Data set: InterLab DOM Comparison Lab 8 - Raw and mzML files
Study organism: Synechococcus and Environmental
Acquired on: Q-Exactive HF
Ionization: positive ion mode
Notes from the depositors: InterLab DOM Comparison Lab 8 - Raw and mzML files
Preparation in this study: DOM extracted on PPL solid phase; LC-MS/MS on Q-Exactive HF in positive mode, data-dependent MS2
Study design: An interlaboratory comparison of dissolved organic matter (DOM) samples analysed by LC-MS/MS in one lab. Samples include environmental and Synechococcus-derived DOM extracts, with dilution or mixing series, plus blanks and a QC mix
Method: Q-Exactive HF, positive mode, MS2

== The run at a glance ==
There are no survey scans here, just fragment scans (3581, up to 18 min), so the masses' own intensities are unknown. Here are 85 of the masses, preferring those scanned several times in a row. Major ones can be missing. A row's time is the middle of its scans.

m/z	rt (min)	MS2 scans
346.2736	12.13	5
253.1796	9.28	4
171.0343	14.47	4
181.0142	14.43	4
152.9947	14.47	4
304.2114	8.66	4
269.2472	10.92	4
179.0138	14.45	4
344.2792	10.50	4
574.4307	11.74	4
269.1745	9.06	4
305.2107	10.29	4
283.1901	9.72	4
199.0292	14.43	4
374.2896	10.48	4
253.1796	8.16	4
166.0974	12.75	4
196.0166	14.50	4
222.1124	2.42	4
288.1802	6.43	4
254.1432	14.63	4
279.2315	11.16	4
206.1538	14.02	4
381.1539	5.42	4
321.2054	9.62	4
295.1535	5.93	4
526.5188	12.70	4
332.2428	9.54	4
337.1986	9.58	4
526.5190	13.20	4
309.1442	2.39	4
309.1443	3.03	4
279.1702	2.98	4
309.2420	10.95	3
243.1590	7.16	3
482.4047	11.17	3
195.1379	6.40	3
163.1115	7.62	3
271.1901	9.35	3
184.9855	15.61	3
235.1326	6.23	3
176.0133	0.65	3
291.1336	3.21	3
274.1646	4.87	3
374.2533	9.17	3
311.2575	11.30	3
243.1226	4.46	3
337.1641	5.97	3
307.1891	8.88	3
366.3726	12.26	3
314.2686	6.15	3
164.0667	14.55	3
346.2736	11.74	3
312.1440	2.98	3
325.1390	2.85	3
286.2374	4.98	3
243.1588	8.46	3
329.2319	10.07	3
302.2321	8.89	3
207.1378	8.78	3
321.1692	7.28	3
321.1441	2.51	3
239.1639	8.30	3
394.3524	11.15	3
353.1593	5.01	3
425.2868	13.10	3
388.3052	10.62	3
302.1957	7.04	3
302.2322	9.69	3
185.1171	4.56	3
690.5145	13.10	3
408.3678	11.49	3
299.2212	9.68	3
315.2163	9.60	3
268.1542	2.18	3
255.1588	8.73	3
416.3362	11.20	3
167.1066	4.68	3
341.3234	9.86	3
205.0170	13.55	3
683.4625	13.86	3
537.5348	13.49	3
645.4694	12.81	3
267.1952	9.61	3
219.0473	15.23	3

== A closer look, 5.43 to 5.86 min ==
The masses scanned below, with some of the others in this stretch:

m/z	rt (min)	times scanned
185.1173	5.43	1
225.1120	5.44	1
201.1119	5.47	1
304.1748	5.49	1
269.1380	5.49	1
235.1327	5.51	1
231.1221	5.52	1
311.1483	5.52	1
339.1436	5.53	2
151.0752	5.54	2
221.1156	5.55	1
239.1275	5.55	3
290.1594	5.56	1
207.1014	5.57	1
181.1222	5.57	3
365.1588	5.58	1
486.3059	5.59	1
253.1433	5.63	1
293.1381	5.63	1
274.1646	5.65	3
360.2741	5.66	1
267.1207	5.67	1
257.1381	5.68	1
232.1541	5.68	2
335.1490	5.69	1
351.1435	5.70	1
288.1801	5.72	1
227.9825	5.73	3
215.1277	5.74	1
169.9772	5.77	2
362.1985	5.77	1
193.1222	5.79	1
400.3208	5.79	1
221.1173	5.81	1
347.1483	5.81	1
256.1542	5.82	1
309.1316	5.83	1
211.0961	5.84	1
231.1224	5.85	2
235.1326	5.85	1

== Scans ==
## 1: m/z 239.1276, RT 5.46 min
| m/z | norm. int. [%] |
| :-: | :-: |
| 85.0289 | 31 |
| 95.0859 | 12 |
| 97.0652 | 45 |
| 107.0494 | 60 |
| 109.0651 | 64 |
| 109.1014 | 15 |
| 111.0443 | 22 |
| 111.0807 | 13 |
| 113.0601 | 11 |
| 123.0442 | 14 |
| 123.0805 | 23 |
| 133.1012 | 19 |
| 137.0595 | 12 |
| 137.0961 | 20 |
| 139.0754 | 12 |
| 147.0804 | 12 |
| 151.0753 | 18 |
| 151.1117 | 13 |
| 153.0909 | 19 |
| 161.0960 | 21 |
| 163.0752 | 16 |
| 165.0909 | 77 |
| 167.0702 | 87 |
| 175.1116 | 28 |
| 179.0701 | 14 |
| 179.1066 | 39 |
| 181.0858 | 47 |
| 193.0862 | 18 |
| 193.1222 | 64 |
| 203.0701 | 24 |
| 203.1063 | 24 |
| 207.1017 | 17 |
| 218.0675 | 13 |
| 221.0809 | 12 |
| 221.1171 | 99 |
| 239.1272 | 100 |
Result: The ion is C13H19O4+.
Peaks:
- 239.1272 precursor
- 221.1171 C13H17O3+ (H2O lost)
- 207.1017 C12H15O3+ (CH4O lost)
- 203.1063 C13H15O2+ (2 H2O lost)
- 193.1222 C12H17O2+ (CH2O2 lost)
- 193.0862 C11H13O3+ (C2H6O lost)
- 181.0858 C10H13O3+ (C3H6O lost)
- 179.1066 C11H15O2+ (C2H4O2 lost)
- 179.0701 C10H11O3+ (C3H8O lost)
- 175.1116 C12H15O+ (CH2O2 + H2O lost)
- 167.0702 C9H11O3+ (C4H8O lost)
- 165.0909 C10H13O2+ (C3H6O2 lost)
- 163.0752 C10H11O2+ (C3H8O2 lost)
- 161.0960 C11H13O+ (C2H6O3 lost)
- 153.0909 C9H13O2+ (C4H6O2 lost)
- 151.1117 C10H15O+ (C3H4O3 lost)
- 151.0753 C9H11O2+ (C4H8O2 lost)
- 147.0804 C10H11O+ (C3H8O3 lost)
- 139.0754 C8H11O2+ (C5H8O2 lost)
- 137.0961 C9H13O+ (C4H6O3 lost)
- 137.0595 C8H9O2+ (C5H10O2 lost)
- 133.1012 C10H13+ (C3H6O4 lost)
- 123.0805 C8H11O+ (C5H8O3 lost)
- 123.0442 C7H7O2+ (C6H12O2 lost)
- 113.0601 C6H9O2+ (C7H10O2 lost)
- 111.0807 C7H11O+ (C6H8O3 lost)
- 111.0443 C6H7O2+ (C7H12O2 lost)
- 109.1014 C8H13+ (C5H6O4 lost)
- 109.0651 C7H9O+ (C6H10O3 lost)
- 107.0494 C7H7O+ (C6H12O3 lost)
- 97.0652 C6H9O+ (C7H10O3 lost)
- 95.0859 C7H11+ (C6H8O4 lost)
- 85.0289 C4H5O2+ (C9H14O2 lost)

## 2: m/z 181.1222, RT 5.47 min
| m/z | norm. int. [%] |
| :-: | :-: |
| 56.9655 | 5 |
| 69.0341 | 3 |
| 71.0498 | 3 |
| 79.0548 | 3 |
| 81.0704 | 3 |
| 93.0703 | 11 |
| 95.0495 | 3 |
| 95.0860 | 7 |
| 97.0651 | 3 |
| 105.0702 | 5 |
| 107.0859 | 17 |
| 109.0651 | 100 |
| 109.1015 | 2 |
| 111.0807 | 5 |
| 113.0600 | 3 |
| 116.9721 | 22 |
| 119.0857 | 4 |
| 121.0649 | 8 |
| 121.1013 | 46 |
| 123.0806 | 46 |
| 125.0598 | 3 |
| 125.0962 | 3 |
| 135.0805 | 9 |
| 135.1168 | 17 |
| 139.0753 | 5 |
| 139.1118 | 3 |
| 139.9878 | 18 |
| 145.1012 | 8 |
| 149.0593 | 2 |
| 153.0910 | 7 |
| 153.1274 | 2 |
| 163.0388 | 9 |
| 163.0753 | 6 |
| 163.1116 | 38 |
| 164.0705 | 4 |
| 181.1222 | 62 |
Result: The ion is C11H17O2+.
Peaks:
- 181.1222 precursor
- 163.1116 C11H15O+ (H2O lost)
- 153.0910 C9H13O2+ (C2H4 lost)
- 145.1012 C11H13+ (2 H2O lost)
- 139.0753 C8H11O2+ (C3H6 lost)
- 135.1168 C10H15+ (CH2O2 lost)
- 135.0805 C9H11O+ (C2H6O lost)
- 123.0806 C8H11O+ (C3H6O lost)
- 121.1013 C9H13+ (C2H4O2 lost)
- 121.0649 C8H9O+ (C3H8O lost)
- 119.0857 C9H11+ (C2H6O2 lost)
- 111.0807 C7H11O+ (C4H6O lost)
- 109.0651 C7H9O+ (C4H8O lost)
- 107.0859 C8H11+ (C3H6O2 lost)
- 105.0702 C8H9+ (C3H8O2 lost)
- 95.0860 C7H11+ (C4H6O2 lost)
- 93.0703 C7H9+ (C4H8O2 lost)

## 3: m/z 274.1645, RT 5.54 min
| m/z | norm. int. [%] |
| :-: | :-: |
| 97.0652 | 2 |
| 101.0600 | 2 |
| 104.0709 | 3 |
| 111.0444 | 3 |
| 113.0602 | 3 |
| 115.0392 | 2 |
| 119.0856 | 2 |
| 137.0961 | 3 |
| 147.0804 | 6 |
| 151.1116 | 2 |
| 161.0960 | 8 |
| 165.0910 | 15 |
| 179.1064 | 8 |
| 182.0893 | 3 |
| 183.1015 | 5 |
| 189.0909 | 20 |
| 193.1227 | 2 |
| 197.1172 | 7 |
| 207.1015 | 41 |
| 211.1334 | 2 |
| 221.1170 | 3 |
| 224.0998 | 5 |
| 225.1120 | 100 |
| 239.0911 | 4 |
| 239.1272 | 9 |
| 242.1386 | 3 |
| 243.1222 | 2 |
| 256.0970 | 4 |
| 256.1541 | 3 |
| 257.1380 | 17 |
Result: The ion is C13H24NO5+.
Peaks:
- 257.1380 C13H21O5+ (NH3 lost)
- 225.1120 C12H17O4+
- 207.1015 C12H15O3+
- 197.1172 C11H17O3+ (C2H7NO2 lost)
- 189.0909 C12H13O2+
- 183.1015 C10H15O3+ (C3H9NO2 lost)
- 179.1064 C11H15O2+
- 165.0910 C10H13O2+
- 161.0960 C11H13O+
- 147.0804 C10H11O+

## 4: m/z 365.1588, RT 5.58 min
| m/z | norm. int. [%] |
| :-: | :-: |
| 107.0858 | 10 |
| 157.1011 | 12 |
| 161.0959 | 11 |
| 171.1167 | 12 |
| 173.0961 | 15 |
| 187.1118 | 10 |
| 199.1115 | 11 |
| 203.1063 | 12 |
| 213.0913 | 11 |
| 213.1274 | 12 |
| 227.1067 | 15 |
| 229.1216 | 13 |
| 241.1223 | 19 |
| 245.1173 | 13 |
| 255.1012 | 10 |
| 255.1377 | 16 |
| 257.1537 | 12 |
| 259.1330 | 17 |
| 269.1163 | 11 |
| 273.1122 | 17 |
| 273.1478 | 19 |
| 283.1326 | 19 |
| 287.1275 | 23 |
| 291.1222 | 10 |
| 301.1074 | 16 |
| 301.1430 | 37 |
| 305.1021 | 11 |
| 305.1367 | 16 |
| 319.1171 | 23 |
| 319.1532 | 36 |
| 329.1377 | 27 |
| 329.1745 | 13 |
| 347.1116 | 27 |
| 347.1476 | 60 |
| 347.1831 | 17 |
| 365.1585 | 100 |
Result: Likely formula C19H24O7 ([M+H]+, ion C19H25O7+).
Peaks:
- 365.1585 precursor
- 319.1171 C17H19O6+ (C2H6O lost)
- 305.1021 C16H17O6+ (C3H8O lost)
- 301.1430 C18H21O4+ (CH2O2 + H2O lost)
- 301.1074 C17H17O5+
- 287.1275 C17H19O4+ (C2H6O3 lost)
- 283.1326 C18H19O3+
- 273.1122 C16H17O4+ (C3H8O3 lost)
- 259.1330 C16H19O3+ (C3H6O4 lost)
- 257.1537 C17H21O2+ (C2H4O5 lost)
- 255.1377 C17H19O2+ (C2H6O5 lost)
- 255.1012 C16H15O3+
- 245.1173 C15H17O3+ (C4H8O4 lost)
- 241.1223 C16H17O2+ (C3H8O5 lost)
- 227.1067 C15H15O2+ (C4H10O5 lost)
- 213.1274 C15H17O+ (C4H8O6 lost)
- 213.0913 C14H13O2+ (C5H12O5 lost)
- 203.1063 C13H15O2+ (C6H10O5 lost)
- 199.1115 C14H15O+ (C5H10O6 lost)
- 187.1118 C13H15O+ (C6H10O6 lost)
- 173.0961 C12H13O+ (C7H12O6 lost)
- 171.1167 C13H15+ (C6H10O7 lost)
- 161.0959 C11H13O+
- 157.1011 C12H13+
- 107.0858 C8H11+

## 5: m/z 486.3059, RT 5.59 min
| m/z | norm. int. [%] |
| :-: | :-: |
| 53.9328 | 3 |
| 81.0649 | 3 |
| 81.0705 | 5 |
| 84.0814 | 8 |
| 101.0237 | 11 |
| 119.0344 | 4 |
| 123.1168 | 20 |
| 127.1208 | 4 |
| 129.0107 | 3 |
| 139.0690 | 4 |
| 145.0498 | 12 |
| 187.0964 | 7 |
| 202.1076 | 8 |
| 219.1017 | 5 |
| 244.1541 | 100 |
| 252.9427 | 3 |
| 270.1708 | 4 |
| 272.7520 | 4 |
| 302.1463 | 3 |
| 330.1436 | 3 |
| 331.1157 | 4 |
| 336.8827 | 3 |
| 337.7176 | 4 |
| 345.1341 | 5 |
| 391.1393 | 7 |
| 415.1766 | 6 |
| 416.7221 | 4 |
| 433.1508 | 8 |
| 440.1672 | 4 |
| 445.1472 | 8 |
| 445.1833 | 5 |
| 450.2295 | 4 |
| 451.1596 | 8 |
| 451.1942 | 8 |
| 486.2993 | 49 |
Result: Ion formula probably C25H44NO8+.
Candidates for C25H43NO8 [M+H]+, with the chance of each:
- 11% CC(C)OC(=O)CCC(=O)OCCN1C(C)(C)CC(OC(=O)CCC(=O)OC(C)C)CC1(C)C (in silico)
- 89% none of these
Peaks:
- 270.1708 C14H24NO4+
- 244.1541 C12H22NO4+
- 219.1017 C13H15O3+
- 202.1076 C9H16NO4+
- 187.0964 C9H15O4+
- 145.0498 C6H9O4+
- 123.1168 C9H15+
- 119.0344 C4H7O4+
- 101.0237 C4H5O3+
- 84.0814 C5H10N+
- 81.0705 C6H9+

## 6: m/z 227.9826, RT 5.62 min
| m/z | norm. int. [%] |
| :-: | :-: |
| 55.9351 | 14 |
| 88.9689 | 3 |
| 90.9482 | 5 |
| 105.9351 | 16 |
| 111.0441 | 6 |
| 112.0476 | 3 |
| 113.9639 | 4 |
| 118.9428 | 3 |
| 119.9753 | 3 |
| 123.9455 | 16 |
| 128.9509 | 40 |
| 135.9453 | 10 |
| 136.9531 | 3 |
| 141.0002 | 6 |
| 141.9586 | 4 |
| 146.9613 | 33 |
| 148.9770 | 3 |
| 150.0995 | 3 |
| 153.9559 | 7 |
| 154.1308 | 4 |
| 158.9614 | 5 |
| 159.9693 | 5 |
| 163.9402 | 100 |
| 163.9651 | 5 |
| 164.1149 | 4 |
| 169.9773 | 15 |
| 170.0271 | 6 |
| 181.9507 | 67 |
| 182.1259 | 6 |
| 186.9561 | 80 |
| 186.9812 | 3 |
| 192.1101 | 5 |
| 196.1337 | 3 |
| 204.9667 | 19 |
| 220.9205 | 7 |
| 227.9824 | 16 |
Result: Reads as inorganic or metal-containing ion.

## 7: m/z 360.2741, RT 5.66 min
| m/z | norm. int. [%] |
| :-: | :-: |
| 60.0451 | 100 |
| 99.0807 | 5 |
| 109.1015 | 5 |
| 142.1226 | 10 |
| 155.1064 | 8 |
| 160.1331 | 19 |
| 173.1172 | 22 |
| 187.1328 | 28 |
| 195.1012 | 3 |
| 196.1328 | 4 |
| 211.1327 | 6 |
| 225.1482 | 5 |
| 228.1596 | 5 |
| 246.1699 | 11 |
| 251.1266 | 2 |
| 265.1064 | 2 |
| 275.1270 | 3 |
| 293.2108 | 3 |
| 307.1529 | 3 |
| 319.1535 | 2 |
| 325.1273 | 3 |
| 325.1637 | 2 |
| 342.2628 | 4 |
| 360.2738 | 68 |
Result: Likely formula C19H37NO5 ([M+H]+, ion C19H38NO5+).
Peaks:
- 360.2738 precursor
- 246.1699 C12H24NO4+ (C7H14O lost)
- 228.1596 C12H22NO3+ (C7H16O2 lost)
- 196.1328 C11H18NO2+
- 187.1328 C10H19O3+ (C9H19NO2 lost)
- 173.1172 C9H17O3+ (C10H21NO2 lost)
- 160.1331 C8H18NO2+
- 155.1064 C9H15O2+
- 142.1226 C8H16NO+
- 109.1015 C8H13+
- 99.0807 C6H11O+
- 60.0451 C2H6NO+

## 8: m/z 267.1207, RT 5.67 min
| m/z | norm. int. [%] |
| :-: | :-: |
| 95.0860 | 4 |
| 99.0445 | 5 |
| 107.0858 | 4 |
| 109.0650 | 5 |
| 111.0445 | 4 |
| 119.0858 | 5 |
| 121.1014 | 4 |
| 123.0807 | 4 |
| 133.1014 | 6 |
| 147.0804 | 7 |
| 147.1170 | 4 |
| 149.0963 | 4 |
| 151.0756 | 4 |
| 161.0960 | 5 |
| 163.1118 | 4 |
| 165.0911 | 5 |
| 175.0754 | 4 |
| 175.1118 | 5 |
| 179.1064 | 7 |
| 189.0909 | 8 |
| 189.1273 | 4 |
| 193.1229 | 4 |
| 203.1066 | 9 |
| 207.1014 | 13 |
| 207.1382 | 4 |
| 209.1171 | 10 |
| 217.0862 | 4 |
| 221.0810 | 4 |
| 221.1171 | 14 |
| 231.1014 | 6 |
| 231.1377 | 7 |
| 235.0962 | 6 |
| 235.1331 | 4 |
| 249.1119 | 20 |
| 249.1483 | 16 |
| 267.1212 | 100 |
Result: Ion formula probably C12H20NaO5+. Another ion of the same compound would help confirm this.
Peaks:
- 267.1212 precursor
- 209.1171 C12H17O3+
- 207.1014 C12H15O3+
- 193.1229 C12H17O2+
- 189.0909 C12H13O2+
- 179.1064 C11H15O2+
- 175.1118 C12H15O+
- 175.0754 C11H11O2+
- 165.0911 C10H13O2+
- 163.1118 C11H15O+
- 161.0960 C11H13O+
- 151.0756 C9H11O2+
- 149.0963 C10H13O+
- 147.1170 C11H15+
- 147.0804 C10H11O+
- 133.1014 C10H13+
- 123.0807 C8H11O+ (C4H9NaO4 lost)
- 121.1014 C9H13+ (C3H7NaO5 lost)
- 119.0858 C9H11+
- 111.0445 C6H7O2+ (C6H13NaO3 lost)
- 109.0650 C7H9O+ (C5H11NaO4 lost)
- 107.0858 C8H11+ (C4H9NaO5 lost)
- 99.0445 C5H7O2+ (C7H13NaO3 lost)
- 95.0860 C7H11+ (C5H9NaO5 lost)

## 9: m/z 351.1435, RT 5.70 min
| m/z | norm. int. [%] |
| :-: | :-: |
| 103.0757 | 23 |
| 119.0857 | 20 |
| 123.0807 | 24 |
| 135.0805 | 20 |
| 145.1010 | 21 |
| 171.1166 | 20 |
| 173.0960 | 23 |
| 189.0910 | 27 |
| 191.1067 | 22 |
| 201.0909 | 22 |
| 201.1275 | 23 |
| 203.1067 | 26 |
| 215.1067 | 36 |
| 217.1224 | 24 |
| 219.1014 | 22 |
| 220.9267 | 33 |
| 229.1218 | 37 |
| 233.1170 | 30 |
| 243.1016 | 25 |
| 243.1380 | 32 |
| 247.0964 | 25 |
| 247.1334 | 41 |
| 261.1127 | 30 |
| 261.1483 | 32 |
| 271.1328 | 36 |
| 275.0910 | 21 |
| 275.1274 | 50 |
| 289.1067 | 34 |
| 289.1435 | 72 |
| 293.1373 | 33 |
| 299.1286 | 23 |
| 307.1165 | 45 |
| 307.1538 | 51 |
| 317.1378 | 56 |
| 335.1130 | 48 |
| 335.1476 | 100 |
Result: Ion formula probably C18H23O7+.
Peaks:
- 335.1130 C17H19O7+ (CH4 lost)
- 307.1538 C17H23O5+ (CO2 lost)
- 289.1435 C17H21O4+ (CH2O3 lost)
- 289.1067 C16H17O5+ (C2H6O2 lost)
- 275.1274 C16H19O4+ (C2H4O3 lost)
- 275.0910 C15H15O5+ (C3H8O2 lost)
- 271.1328 C17H19O3+ (CH4O4 lost)
- 261.1483 C16H21O3+ (C2H2O4 lost)
- 261.1127 C15H17O4+ (C3H6O3 lost)
- 247.1334 C15H19O3+ (C3H4O4 lost)
- 247.0964 C14H15O4+ (C4H8O3 lost)
- 243.1380 C16H19O2+ (C2H4O5 lost)
- 243.1016 C15H15O3+ (C3H8O4 lost)
- 233.1170 C14H17O3+ (C4H6O4 lost)
- 229.1218 C15H17O2+ (C3H6O5 lost)
- 219.1014 C13H15O3+ (C5H8O4 lost)
- 217.1224 C14H17O2+ (C4H6O5 lost)
- 215.1067 C14H15O2+ (C4H8O5 lost)
- 203.1067 C13H15O2+ (C5H8O5 lost)
- 201.1275 C14H17O+ (C4H6O6 lost)
- 201.0909 C13H13O2+ (C5H10O5 lost)
- 191.1067 C12H15O2+ (C6H8O5 lost)
- 189.0910 C12H13O2+ (C6H10O5 lost)
- 173.0960 C12H13O+ (C6H10O6 lost)
- 171.1166 C13H15+ (C5H8O7 lost)
- 145.1010 C11H13+
- 135.0805 C9H11O+
- 123.0807 C8H11O+
- 119.0857 C9H11+
- 103.0757 C5H11O2+

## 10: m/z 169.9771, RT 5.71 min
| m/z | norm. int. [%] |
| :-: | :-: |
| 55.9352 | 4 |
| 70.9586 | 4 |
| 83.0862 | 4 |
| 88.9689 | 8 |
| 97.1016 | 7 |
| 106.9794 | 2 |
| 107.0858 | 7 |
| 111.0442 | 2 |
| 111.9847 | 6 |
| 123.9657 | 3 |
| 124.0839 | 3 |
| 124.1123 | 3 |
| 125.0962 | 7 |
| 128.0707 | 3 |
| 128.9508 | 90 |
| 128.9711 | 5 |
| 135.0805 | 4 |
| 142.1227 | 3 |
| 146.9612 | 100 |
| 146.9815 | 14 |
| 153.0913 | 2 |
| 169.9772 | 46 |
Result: Reads as inorganic or metal-containing ion.

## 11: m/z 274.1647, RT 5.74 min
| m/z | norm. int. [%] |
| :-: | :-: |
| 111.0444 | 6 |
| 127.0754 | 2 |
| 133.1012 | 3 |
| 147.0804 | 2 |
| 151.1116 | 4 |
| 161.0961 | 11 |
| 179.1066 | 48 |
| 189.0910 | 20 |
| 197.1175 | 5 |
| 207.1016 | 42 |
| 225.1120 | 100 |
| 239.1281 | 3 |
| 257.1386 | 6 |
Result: The ion is C13H24NO5+.
Peaks:
- 257.1386 C13H21O5+ (NH3 lost)
- 225.1120 C12H17O4+
- 207.1016 C12H15O3+
- 197.1175 C11H17O3+ (C2H7NO2 lost)
- 189.0910 C12H13O2+
- 179.1066 C11H15O2+
- 161.0961 C11H13O+
- 111.0444 C6H7O2+ (C7H17NO3 lost)

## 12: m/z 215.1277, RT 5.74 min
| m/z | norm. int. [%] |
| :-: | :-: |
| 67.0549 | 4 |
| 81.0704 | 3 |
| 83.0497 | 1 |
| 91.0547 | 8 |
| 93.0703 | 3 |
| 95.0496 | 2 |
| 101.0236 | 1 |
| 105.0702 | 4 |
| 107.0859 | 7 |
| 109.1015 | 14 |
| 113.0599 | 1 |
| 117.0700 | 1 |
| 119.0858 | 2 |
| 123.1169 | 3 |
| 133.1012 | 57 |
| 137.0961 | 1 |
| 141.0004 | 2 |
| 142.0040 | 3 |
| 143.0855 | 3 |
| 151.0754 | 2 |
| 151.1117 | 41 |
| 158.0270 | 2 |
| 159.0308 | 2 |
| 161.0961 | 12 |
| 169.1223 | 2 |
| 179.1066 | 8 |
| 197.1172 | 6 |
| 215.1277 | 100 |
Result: The ion is C11H19O4+.
Peaks:
- 215.1277 precursor
- 197.1172 C11H17O3+ (H2O lost)
- 179.1066 C11H15O2+ (2 H2O lost)
- 169.1223 C10H17O2+ (CH2O2 lost)
- 161.0961 C11H13O+ (3 H2O lost)
- 151.1117 C10H15O+ (CH2O2 + H2O lost)
- 143.0855 C11H11+
- 133.1012 C10H13+
- 123.1169 C9H15+ (C2H4O4 lost)
- 109.1015 C8H13+ (C3H6O4 lost)
- 107.0859 C8H11+ (C3H8O4 lost)
- 105.0702 C8H9+
- 93.0703 C7H9+ (C4H10O4 lost)
- 91.0547 C7H7+
- 81.0704 C6H9+ (C5H10O4 lost)
- 67.0549 C5H7+ (C6H12O4 lost)

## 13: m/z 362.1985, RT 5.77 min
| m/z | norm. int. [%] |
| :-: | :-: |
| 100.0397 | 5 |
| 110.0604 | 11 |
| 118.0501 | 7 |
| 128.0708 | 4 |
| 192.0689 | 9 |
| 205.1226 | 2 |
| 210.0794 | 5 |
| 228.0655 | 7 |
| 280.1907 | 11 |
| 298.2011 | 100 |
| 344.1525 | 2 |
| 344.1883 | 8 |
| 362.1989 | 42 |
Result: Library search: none. Ranked ion formulas (unconfirmed): C17H32NO5S+, score 0.12. Fragments with one fitting formula: 118.0501 C4H8NO3+, 110.0604 C6H8NO+.

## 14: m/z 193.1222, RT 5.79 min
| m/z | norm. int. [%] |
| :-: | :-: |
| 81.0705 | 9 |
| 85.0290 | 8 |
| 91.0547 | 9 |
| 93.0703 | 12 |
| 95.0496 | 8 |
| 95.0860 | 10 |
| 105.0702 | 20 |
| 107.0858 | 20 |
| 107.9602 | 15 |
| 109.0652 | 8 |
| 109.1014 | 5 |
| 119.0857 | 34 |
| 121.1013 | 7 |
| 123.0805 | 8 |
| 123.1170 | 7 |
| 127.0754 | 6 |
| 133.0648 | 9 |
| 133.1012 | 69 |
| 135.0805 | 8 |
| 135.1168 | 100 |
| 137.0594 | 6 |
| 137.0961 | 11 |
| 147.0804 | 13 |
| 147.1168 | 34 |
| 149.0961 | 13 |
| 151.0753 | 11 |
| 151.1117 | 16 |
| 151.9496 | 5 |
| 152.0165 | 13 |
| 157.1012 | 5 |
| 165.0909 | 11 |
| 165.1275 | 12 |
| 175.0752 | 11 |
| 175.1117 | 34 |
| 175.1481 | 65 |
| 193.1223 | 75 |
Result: The ion is C12H17O2+.
Peaks:
- 193.1223 precursor
- 175.1117 C12H15O+ (H2O lost)
- 165.1275 C11H17O+ (CO lost)
- 165.0909 C10H13O2+ (C2H4 lost)
- 157.1012 C12H13+ (2 H2O lost)
- 151.1117 C10H15O+ (C2H2O lost)
- 151.0753 C9H11O2+ (C3H6 lost)
- 149.0961 C10H13O+ (C2H4O lost)
- 147.1168 C11H15+ (CH2O2 lost)
- 147.0804 C10H11O+ (C2H6O lost)
- 137.0961 C9H13O+ (C3H4O lost)
- 137.0594 C8H9O2+ (C4H8 lost)
- 135.1168 C10H15+ (C2H2O2 lost)
- 135.0805 C9H11O+ (C3H6O lost)
- 133.1012 C10H13+ (C2H4O2 lost)
- 133.0648 C9H9O+ (C3H8O lost)
- 127.0754 C7H11O2+ (C5H6 lost)
- 123.1170 C9H15+ (C3H2O2 lost)
- 123.0805 C8H11O+ (C4H6O lost)
- 121.1013 C9H13+ (C3H4O2 lost)
- 119.0857 C9H11+ (C3H6O2 lost)
- 109.1014 C8H13+ (C4H4O2 lost)
- 109.0652 C7H9O+ (C5H8O lost)
- 107.0858 C8H11+ (C4H6O2 lost)
- 105.0702 C8H9+ (C4H8O2 lost)
- 95.0860 C7H11+ (C5H6O2 lost)
- 95.0496 C6H7O+ (C6H10O lost)
- 93.0703 C7H9+ (C5H8O2 lost)
- 91.0547 C7H7+ (C5H10O2 lost)
- 85.0290 C4H5O2+ (C8H12 lost)
- 81.0705 C6H9+ (C6H8O2 lost)

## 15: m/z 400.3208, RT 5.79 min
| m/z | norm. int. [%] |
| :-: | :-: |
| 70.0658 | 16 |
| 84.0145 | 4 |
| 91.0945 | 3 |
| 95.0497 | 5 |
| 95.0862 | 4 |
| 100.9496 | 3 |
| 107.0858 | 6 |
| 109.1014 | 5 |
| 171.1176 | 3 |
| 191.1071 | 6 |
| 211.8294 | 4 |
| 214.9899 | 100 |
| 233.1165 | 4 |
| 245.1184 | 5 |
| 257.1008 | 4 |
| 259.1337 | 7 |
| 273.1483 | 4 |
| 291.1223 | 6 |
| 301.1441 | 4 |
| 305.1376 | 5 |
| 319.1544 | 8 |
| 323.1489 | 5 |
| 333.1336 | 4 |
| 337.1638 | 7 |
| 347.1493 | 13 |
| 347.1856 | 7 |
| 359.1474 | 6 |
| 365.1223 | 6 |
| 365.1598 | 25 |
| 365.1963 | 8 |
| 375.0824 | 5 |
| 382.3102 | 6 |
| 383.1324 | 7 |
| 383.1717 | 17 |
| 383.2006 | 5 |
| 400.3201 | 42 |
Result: Ion formula probably C26H42NO2+. Much of the strong signal is not assigned to this ion.

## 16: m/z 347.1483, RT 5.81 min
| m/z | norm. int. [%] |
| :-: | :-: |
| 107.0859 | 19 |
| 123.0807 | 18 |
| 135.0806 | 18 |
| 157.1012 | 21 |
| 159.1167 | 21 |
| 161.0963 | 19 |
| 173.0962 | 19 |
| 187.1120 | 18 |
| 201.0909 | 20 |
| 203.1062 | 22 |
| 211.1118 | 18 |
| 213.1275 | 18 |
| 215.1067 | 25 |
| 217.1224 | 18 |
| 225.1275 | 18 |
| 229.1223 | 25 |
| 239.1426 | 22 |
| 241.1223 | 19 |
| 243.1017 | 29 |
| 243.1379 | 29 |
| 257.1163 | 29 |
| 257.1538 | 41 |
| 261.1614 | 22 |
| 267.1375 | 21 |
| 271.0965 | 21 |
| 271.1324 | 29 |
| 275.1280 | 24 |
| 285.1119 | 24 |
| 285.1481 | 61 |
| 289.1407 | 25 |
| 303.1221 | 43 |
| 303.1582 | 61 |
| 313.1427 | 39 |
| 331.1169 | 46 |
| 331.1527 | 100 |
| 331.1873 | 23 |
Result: The ion is C19H23O6+.
Peaks:
- 285.1481 C18H21O3+ (CH2O3 lost)
- 285.1119 C17H17O4+ (C2H6O2 lost)
- 275.1280 C16H19O4+ (C3H4O2 lost)
- 271.1324 C17H19O3+ (C2H4O3 lost)
- 271.0965 C16H15O4+ (C3H8O2 lost)
- 267.1375 C18H19O2+ (CH4O4 lost)
- 257.1538 C17H21O2+ (C2H2O4 lost)
- 243.1379 C16H19O2+ (C3H4O4 lost)
- 243.1017 C15H15O3+ (C4H8O3 lost)
- 241.1223 C16H17O2+ (C3H6O4 lost)
- 239.1426 C17H19O+ (C2H4O5 lost)
- 229.1223 C15H17O2+ (C4H6O4 lost)
- 225.1275 C16H17O+ (C3H6O5 lost)
- 217.1224 C14H17O2+ (C5H6O4 lost)
- 215.1067 C14H15O2+ (C5H8O4 lost)
- 213.1275 C15H17O+ (C4H6O5 lost)
- 211.1118 C15H15O+ (C4H8O5 lost)
- 203.1062 C13H15O2+ (C6H8O4 lost)
- 201.0909 C13H13O2+ (C6H10O4 lost)
- 187.1120 C13H15O+ (C6H8O5 lost)
- 173.0962 C12H13O+ (C7H10O5 lost)
- 161.0963 C11H13O+ (C8H10O5 lost)
- 159.1167 C12H15+ (C7H8O6 lost)
- 157.1012 C12H13+ (C7H10O6 lost)
- 135.0806 C9H11O+
- 123.0807 C8H11O+
- 107.0859 C8H11+

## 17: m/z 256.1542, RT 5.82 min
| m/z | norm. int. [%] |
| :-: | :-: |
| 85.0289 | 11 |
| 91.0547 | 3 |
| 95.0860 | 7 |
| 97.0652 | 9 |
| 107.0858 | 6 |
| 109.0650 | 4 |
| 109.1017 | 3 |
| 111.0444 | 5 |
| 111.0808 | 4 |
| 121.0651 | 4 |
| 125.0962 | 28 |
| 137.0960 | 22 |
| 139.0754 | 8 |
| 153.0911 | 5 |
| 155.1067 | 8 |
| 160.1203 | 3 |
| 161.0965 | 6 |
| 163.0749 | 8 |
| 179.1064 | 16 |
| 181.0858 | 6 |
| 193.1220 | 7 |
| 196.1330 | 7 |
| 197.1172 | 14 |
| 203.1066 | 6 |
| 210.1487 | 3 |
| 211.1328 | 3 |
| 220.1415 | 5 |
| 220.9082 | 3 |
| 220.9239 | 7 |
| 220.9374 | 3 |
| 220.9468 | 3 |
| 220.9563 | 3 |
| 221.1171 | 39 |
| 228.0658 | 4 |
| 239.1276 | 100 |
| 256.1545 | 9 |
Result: The ion is C13H22NO4+.
Peaks:
- 256.1545 precursor
- 239.1276 C13H19O4+ (NH3 lost)
- 221.1171 C13H17O3+ (H2O + NH3 lost)
- 203.1066 C13H15O2+ (2 H2O + NH3 lost)
- 197.1172 C11H17O3+ (C2H5NO lost)
- 196.1330 C11H18NO2+ (C2H4O2 lost)
- 193.1220 C12H17O2+ (CH5NO2 lost)
- 181.0858 C10H13O3+ (C3H9NO lost)
- 179.1064 C11H15O2+ (C2H7NO2 lost)
- 163.0749 C10H11O2+
- 161.0965 C11H13O+
- 155.1067 C9H15O2+ (C4H7NO2 lost)
- 153.0911 C9H13O2+ (C4H9NO2 lost)
- 139.0754 C8H11O2+ (C5H11NO2 lost)
- 137.0960 C9H13O+ (C4H9NO3 lost)
- 125.0962 C8H13O+ (C5H9NO3 lost)
- 111.0808 C7H11O+ (C6H11NO3 lost)
- 111.0444 C6H7O2+ (C7H15NO2 lost)
- 109.0650 C7H9O+ (C6H13NO3 lost)
- 107.0858 C8H11+ (C5H11NO4 lost)
- 97.0652 C6H9O+ (C7H13NO3 lost)
- 95.0860 C7H11+ (C6H11NO4 lost)
- 85.0289 C4H5O2+ (C9H17NO2 lost)

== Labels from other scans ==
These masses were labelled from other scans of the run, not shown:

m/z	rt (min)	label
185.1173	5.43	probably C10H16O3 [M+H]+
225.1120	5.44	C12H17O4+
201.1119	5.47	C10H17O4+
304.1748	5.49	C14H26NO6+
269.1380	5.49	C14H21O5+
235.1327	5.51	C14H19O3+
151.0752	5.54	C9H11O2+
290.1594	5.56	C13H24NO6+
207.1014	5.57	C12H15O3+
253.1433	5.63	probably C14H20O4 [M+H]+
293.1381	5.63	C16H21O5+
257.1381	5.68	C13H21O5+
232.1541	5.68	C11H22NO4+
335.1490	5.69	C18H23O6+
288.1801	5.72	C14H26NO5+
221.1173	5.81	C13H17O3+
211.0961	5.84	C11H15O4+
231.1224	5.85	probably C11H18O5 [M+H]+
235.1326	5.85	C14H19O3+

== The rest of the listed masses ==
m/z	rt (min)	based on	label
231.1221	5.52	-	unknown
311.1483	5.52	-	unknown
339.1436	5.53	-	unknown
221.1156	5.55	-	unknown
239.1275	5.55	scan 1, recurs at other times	C13H19O4+ (perhaps background, or a peak's tail)
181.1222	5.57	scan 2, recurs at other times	C11H17O2+ (perhaps background, or a peak's tail)
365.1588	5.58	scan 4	probably C19H24O7 [M+H]+
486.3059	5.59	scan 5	tentatively C25H44NO8+
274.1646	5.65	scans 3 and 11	C13H24NO5+
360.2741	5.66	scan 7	probably C19H37NO5 [M+H]+
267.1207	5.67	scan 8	tentatively C12H20NaO5+
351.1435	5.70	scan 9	tentatively C18H23O7+
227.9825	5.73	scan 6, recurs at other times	probably an inorganic or metal-containing ion (perhaps background, or a peak's tail)
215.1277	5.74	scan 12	C11H19O4+
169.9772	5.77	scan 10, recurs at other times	probably an inorganic or metal-containing ion (perhaps background, or a peak's tail)
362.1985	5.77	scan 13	unknown
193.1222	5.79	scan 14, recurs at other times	C12H17O2+ (perhaps background, or a peak's tail)
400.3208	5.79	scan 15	tentatively C26H42NO2+ (the spectrum may be mixed)
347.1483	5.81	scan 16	C19H23O6+
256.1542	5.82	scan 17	C13H22NO4+
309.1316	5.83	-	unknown